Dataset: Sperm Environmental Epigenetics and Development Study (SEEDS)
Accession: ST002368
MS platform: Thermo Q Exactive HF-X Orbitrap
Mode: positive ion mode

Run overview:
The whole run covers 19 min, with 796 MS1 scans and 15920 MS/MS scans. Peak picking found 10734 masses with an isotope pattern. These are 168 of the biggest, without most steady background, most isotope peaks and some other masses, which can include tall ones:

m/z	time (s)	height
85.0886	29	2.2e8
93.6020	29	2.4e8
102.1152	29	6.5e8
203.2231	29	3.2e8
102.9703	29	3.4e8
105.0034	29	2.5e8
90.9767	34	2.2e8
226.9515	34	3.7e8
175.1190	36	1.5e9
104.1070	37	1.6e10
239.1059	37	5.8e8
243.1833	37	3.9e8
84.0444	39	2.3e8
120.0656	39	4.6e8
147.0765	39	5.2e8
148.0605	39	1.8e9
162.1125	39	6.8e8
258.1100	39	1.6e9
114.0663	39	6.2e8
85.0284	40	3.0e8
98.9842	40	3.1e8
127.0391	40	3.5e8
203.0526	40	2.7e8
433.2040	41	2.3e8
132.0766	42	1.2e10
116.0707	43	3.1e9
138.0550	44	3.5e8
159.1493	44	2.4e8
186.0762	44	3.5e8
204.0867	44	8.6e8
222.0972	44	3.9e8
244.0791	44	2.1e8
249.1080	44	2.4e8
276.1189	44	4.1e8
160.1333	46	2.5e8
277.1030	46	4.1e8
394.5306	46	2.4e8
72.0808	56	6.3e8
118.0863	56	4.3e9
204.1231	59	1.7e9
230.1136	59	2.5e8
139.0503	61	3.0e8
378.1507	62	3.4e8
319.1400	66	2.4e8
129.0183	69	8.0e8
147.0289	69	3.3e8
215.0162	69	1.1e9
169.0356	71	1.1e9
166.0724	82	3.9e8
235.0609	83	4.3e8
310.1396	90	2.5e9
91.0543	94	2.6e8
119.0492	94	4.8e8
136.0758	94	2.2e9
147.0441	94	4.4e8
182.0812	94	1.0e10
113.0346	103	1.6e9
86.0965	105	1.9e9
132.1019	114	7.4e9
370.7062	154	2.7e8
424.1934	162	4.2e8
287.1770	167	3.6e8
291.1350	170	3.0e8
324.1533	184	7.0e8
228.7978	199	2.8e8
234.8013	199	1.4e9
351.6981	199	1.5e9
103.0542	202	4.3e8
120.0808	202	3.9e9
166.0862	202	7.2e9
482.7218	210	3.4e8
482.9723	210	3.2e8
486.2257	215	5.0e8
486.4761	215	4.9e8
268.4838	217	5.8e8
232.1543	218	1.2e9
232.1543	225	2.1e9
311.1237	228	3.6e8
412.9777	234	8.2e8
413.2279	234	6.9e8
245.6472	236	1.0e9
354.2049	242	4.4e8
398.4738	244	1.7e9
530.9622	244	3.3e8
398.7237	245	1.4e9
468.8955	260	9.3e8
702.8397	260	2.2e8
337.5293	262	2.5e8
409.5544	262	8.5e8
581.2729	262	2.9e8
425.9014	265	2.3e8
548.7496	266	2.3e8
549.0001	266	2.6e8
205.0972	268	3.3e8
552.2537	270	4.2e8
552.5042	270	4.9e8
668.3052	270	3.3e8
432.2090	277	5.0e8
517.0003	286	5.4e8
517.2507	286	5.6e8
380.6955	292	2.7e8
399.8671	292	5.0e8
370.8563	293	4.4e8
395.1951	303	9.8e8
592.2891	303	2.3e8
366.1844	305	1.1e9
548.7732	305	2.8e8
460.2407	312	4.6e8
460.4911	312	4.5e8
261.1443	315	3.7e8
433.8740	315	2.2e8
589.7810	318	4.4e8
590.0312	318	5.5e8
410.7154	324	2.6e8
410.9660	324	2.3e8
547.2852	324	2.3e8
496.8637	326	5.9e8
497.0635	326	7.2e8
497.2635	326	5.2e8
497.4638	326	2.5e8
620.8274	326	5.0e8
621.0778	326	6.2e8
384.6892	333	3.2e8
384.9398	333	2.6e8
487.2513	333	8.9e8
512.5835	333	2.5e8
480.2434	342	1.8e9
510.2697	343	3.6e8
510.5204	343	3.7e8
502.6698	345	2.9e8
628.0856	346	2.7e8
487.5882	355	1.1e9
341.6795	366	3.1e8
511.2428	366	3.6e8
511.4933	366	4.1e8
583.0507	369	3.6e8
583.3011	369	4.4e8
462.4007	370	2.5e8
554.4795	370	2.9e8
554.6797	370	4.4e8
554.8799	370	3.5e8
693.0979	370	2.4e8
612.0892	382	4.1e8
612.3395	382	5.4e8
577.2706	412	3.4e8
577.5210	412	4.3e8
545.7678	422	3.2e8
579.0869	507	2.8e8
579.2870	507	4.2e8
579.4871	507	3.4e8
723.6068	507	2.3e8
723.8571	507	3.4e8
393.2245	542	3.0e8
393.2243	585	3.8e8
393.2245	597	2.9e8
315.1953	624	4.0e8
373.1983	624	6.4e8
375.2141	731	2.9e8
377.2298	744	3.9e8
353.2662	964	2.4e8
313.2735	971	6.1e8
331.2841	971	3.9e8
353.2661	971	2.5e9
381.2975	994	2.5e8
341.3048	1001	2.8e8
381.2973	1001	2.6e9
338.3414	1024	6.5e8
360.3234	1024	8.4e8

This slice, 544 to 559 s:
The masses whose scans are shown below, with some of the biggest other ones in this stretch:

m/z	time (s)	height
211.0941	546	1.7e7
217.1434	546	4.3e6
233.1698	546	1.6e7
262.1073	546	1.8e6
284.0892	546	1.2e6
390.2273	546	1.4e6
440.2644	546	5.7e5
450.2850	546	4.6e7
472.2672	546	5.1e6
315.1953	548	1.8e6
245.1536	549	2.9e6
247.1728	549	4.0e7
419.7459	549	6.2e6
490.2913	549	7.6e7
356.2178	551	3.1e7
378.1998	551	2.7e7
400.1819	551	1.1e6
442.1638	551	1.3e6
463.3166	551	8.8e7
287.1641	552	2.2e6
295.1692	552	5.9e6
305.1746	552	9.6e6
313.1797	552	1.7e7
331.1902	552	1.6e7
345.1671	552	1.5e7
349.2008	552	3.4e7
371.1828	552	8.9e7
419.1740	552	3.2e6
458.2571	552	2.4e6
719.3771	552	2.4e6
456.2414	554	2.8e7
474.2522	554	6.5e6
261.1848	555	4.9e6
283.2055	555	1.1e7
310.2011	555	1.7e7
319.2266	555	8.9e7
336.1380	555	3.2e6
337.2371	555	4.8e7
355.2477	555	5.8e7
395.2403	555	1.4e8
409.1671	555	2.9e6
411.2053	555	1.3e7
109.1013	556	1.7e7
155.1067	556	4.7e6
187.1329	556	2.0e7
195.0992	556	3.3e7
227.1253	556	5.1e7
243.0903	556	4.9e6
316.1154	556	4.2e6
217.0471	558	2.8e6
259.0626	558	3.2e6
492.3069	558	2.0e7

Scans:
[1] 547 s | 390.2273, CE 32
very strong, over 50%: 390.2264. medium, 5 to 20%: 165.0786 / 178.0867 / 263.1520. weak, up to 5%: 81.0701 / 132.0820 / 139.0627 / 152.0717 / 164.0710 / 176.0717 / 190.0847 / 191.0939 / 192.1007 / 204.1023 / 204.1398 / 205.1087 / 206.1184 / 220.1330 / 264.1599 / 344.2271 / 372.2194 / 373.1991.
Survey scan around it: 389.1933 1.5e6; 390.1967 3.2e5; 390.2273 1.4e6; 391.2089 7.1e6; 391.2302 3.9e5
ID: Fragment formulas: 264.1599 C15H22NO3+, 220.1330 C13H18NO2+, 178.0867 C10H12NO2+. Ion formula C22H32NO5+; adduct and structure open. (p = 0.95)

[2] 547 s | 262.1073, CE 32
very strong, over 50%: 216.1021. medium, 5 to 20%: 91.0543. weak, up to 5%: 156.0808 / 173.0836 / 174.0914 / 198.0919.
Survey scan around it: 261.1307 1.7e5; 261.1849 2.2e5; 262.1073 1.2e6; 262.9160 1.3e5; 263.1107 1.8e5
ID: Likely formula C14H15NO4 ([M+H]+, ion C14H16NO4+). (p = 0.96)

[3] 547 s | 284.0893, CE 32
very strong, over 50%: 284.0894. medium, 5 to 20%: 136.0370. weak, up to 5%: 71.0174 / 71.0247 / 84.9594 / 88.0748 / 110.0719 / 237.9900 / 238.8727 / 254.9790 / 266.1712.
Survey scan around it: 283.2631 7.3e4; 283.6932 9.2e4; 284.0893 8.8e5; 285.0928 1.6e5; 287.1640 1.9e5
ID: Comes out with scan 2, and the two masses fit one molecule, C14H15NO4, as [M+H]+ there and [M+Na]+ here. That would make the ion C14H15NNaO4+.

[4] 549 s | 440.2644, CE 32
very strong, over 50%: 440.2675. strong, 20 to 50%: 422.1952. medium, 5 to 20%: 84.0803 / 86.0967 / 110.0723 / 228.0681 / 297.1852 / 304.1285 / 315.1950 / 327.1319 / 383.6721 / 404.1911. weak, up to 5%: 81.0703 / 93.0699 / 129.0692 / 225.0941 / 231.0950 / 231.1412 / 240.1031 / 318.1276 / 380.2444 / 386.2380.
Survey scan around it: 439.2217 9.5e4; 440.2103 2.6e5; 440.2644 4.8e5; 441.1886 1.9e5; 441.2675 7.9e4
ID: Low-mass fragments fit 93.0699 C7H9+, 86.0967 C5H12N+, 84.0803 C5H10N+, 81.0703 C6H9+.

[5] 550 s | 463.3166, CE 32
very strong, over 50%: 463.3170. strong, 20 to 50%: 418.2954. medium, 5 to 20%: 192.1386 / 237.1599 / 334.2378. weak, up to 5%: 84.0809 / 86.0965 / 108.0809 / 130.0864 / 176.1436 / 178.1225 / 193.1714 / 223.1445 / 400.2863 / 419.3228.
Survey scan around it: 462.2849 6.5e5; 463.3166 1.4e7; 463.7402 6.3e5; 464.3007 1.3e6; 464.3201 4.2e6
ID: Fragment formulas: 418.2954 C25H40NO4+, 334.2378 C20H32NO3+, 237.1599 C13H21N2O2+, 192.1386 C12H18NO+. Ion formula probably C26H43N2O5+. (p = 0.75)

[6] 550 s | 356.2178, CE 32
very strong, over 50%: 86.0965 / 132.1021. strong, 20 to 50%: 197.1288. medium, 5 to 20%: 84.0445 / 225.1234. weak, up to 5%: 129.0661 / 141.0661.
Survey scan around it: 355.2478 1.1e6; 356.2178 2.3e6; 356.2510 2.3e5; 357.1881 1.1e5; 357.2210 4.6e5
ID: Assigned ions: 132.1021 C6H14NO2+, 86.0965 C5H12N+. Ion formula C17H30N3O5+; adduct and structure open. (p = 1.00)

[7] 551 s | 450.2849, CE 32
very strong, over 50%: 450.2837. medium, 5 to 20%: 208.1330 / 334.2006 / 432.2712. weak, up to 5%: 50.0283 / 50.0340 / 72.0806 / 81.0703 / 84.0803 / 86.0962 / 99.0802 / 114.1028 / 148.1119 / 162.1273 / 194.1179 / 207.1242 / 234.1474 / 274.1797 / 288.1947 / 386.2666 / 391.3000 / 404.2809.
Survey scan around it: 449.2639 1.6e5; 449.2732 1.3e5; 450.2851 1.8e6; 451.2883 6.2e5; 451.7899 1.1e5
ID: Fragment formulas: 404.2809 C24H38NO4+, 334.2006 C19H28NO4+, 208.1330 C12H18NO2+. Ion formula C25H40NO6+; adduct and structure open. (p = 0.96)

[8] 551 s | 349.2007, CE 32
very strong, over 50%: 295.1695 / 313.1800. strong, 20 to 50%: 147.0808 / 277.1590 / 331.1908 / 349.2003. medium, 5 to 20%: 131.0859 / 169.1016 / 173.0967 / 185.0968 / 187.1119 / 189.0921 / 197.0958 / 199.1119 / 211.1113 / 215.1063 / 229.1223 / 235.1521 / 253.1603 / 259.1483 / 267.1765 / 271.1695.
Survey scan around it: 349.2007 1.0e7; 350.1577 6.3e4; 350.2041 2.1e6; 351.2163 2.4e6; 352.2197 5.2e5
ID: Assigned product ions: 313.1800 C20H25O3+, 295.1695 C20H23O2+. Likely formula C20H28O5 ([M+H]+, ion C20H29O5+). (p = 0.78)

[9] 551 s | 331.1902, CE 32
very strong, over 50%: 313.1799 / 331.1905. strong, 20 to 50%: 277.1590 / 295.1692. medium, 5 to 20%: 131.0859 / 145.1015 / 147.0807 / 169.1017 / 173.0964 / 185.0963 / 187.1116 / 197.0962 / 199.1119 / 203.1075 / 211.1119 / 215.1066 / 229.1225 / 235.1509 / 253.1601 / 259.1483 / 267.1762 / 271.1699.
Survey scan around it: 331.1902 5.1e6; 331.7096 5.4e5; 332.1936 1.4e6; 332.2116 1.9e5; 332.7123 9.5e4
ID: Appears at about the same time as scan 8, and together they fit one molecule, C20H28O5, as [M+H]+ there and [M+H-H2O]+ here. So this ion is probably C20H27O4+.

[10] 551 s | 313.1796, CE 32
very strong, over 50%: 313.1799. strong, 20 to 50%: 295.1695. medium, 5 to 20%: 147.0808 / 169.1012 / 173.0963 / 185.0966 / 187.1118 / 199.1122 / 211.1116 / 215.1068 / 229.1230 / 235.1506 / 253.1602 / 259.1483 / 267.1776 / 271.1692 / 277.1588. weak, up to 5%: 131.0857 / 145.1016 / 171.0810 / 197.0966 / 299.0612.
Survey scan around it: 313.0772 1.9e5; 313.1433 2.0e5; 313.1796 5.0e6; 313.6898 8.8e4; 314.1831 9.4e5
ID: Elutes with scan 8, and together they fit one molecule, C20H28O5, as [M+H]+ there and [M+H-2H2O]+ here. The ion is then C20H25O3+.

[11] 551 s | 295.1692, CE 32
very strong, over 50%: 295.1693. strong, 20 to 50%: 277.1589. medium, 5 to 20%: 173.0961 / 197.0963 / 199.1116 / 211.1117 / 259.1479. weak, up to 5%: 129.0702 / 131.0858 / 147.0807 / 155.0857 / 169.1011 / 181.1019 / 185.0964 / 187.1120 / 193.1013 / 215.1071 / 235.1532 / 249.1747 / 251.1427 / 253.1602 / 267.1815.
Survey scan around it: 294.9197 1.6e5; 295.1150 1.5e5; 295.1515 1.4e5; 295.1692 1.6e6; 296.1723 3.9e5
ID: Elutes with scan 8, whose fragments include this mass, so it may be a piece formed before the scan. From this scan alone: Assigned ions: 277.1589 C20H21O+, 211.1117 C15H15O+, 197.0963 C14H13O+, 173.0961 C12H13O+. Ion formula C20H23O2+; adduct and structure open. (p = 0.99)

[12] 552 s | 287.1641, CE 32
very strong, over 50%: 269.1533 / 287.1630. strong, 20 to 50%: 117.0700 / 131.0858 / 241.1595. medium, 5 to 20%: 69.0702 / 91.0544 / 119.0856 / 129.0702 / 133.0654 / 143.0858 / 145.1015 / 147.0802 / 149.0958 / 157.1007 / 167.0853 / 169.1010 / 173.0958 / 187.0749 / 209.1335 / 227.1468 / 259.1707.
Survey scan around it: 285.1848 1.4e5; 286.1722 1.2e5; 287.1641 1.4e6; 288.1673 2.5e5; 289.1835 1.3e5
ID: Fragment formulas: 269.1533 C18H21O2+, 241.1595 C17H21O+, 143.0858 C11H11+, 131.0858 C10H11+, 129.0702 C10H9+, 117.0700 C9H9+. Ion formula C18H23O3+; adduct and structure open. (p = 1.00)

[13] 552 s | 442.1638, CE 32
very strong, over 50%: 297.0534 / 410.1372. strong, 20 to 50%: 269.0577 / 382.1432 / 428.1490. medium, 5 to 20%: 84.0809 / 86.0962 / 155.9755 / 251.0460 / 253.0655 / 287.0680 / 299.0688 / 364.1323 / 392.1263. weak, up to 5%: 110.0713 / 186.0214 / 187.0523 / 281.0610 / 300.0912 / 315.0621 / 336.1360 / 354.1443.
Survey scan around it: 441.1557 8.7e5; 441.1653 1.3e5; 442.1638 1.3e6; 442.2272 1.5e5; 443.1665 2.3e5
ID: Neutral losses: CH4O to 410.1372, C2H4O2 to 382.1432. Low-mass fragments fit 86.0962 C5H12N+, 84.0809 C5H10N+.

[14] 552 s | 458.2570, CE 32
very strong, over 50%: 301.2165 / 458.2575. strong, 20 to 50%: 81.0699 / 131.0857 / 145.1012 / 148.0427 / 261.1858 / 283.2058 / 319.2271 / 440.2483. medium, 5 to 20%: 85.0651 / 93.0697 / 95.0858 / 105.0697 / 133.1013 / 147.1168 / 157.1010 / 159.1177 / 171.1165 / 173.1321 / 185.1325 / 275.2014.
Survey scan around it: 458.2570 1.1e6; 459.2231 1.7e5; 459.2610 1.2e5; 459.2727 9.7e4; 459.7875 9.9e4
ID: Assigned ions: 440.2483 C23H38NO5S+, 319.2271 C20H31O3+, 301.2165 C20H29O2+, 148.0427 C5H10NO2S+. Ion formula C23H40NO6S+; adduct and structure open. (p = 0.99)

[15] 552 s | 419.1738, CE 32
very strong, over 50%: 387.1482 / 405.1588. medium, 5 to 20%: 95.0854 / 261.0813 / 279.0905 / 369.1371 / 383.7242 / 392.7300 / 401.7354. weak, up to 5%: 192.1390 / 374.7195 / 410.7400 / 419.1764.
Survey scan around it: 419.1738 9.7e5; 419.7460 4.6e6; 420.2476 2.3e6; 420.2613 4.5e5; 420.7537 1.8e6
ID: Neutral losses: CH4O to 387.1482. Low-mass fragments fit 95.0854 C7H11+. The spectrum may be mixed.

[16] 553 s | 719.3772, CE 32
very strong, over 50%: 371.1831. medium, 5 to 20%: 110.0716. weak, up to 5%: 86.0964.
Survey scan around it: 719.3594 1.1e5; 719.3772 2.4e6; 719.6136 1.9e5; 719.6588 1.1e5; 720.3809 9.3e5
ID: Elutes with scan 8, and the two masses fit one molecule, C20H28O5, as [M+H]+ there and [2M+Na]+ here. Going by this scan only: Low-mass fragments fit 110.0716 C5H8N3+. Candidate ion formulas, none certain: C38H51N6O8+, score 0.09.

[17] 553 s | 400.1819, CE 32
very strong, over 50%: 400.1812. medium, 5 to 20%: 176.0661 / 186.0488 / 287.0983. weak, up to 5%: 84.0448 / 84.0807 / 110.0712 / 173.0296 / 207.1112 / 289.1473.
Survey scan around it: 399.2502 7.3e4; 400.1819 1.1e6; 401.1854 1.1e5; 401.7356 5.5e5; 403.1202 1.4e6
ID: Appears at about the same time as scan 6, and together they fit one molecule, C17H29N3O5, as [M+H]+ there and [M+2Na-H]+ here. From this scan alone: Low-mass fragments fit 110.0712 C5H8N3+, 84.0807 C5H10N+, 84.0448 C4H6NO+.

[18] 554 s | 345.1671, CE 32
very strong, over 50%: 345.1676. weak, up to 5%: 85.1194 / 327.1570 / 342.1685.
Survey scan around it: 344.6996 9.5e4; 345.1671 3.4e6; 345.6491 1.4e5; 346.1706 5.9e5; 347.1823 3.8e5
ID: Ion formula C18H26NaO5+; adduct and structure open. (p = 0.92).
Ranked candidates for C18H26O5 [M+Na]+: Zeranol, CC1CCCC(O)CCCCCc2cc(O)cc(O)c2C(=O)O1 (0.41) | not listed (0.59)

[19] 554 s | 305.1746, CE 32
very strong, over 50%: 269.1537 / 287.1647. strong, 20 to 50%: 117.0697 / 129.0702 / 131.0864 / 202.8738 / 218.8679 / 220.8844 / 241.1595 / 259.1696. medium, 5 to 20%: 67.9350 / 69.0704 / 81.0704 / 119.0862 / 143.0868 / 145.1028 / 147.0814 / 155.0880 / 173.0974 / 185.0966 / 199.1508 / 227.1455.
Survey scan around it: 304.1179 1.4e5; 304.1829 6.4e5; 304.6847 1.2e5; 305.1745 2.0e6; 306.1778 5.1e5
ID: Ion formula C18H25O4+; adduct and structure open. (p = 1.00)

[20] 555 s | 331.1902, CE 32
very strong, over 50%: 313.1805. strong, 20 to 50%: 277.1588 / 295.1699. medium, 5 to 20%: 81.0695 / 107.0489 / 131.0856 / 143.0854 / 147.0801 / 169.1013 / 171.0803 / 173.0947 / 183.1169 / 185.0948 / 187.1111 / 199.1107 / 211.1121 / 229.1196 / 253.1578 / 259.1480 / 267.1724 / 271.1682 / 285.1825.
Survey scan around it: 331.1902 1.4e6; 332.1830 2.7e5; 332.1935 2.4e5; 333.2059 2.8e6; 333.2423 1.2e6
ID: Elutes with scan 8, and the two masses fit one molecule, C20H28O5, as [M+H]+ there and [M+H-H2O]+ here. The ion is then C20H27O4+.

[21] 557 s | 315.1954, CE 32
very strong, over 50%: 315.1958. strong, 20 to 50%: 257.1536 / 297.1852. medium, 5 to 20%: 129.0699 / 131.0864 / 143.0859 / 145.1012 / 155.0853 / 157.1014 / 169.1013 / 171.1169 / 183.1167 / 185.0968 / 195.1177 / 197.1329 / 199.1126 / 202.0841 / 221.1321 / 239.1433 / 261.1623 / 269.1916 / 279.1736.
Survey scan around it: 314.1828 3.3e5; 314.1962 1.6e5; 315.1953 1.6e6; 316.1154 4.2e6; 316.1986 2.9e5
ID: Fragment formulas: 297.1852 C20H25O2+, 257.1536 C17H21O2+. Ion formula C20H27O3+; adduct and structure open. (p = 1.00)

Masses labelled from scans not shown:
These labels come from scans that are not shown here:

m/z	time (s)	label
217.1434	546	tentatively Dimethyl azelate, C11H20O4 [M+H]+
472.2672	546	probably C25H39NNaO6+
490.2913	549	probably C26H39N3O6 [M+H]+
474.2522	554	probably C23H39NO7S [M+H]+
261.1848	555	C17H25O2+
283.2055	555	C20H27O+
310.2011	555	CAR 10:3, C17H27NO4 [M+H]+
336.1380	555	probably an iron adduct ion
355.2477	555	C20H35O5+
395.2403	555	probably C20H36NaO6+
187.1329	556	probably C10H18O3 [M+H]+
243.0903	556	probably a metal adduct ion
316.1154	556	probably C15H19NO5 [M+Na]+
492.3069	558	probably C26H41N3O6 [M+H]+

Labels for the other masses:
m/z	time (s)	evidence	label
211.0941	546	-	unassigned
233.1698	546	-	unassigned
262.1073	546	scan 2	probably C14H15NO4 [M+H]+
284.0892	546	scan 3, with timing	probably [M+Na]+ of the molecule that gives 262.1073 (C14H15NO4)
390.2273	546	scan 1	C22H32NO5+
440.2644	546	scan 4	unassigned
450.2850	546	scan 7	C25H40NO6+
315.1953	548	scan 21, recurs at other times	C20H27O3+ (perhaps background, or a peak's tail)
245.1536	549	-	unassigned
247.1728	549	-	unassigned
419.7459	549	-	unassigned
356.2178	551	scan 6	C17H30N3O5+, which with 378.1998 and 400.1819 fits [M+H]+ of C17H29N3O5
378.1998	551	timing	probably [M+Na]+ of the molecule that gives 356.2178 (C17H29N3O5)
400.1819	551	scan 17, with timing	probably [M+2Na-H]+ of the molecule that gives 356.2178 (C17H29N3O5)
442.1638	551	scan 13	unassigned
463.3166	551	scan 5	tentatively C26H43N2O5+
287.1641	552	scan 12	C18H23O3+
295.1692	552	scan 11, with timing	C20H23O2+, probably an in-source fragment of the molecule that gives 349.2008 (C20H28O5)
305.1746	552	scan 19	C18H25O4+
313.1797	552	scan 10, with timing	probably [M+H-2H2O]+ of the molecule that gives 349.2008 (C20H28O5)
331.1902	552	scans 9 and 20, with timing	probably [M+H-H2O]+ of the molecule that gives 349.2008 (C20H28O5)
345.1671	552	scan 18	C18H26NaO5+
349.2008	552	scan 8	probably C20H28O5 [M+H]+
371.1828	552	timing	probably [M+Na]+ of the molecule that gives 349.2008 (C20H28O5)
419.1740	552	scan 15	unassigned
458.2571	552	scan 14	C23H40NO6S+
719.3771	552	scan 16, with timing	probably [2M+Na]+ of the molecule that gives 349.2008 (C20H28O5)
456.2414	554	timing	probably [M+H-H2O]+ of the molecule that gives 474.2522 (C23H39NO7S)
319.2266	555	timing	probably [M+H-2H2O]+ of the molecule that gives 355.2477 (C20H34O5)
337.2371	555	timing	probably [M+H-H2O]+ of the molecule that gives 355.2477 (C20H34O5)
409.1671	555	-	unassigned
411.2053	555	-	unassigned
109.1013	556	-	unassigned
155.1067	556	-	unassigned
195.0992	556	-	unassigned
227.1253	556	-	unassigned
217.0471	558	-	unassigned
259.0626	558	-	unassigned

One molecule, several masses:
- At 546 s, 2 masses probably come from one molecule, C14H15NO4: 262.1073 [M+H]+ and 284.0892 [M+Na]+.
- At 551 s, 3 masses probably come from one molecule, C17H29N3O5: 356.2178 [M+H]+, 378.1998 [M+Na]+ and 400.1819 [M+2Na-H]+.
- At 552 s, 6 masses probably come from one molecule, C20H28O5: 349.2008 [M+H]+, 371.1828 [M+Na]+, 331.1902 [M+H-H2O]+, 313.1797 [M+H-2H2O]+, 719.3771 [2M+Na]+ and 295.1692 fragment.
- At 554 s, 2 masses probably come from one molecule, C23H39NO7S: 474.2522 [M+H]+ and 456.2414 [M+H-H2O]+.
- At 555 s, 3 masses probably come from one molecule, C20H34O5: 355.2477 [M+H]+, 337.2371 [M+H-H2O]+ and 319.2266 [M+H-2H2O]+.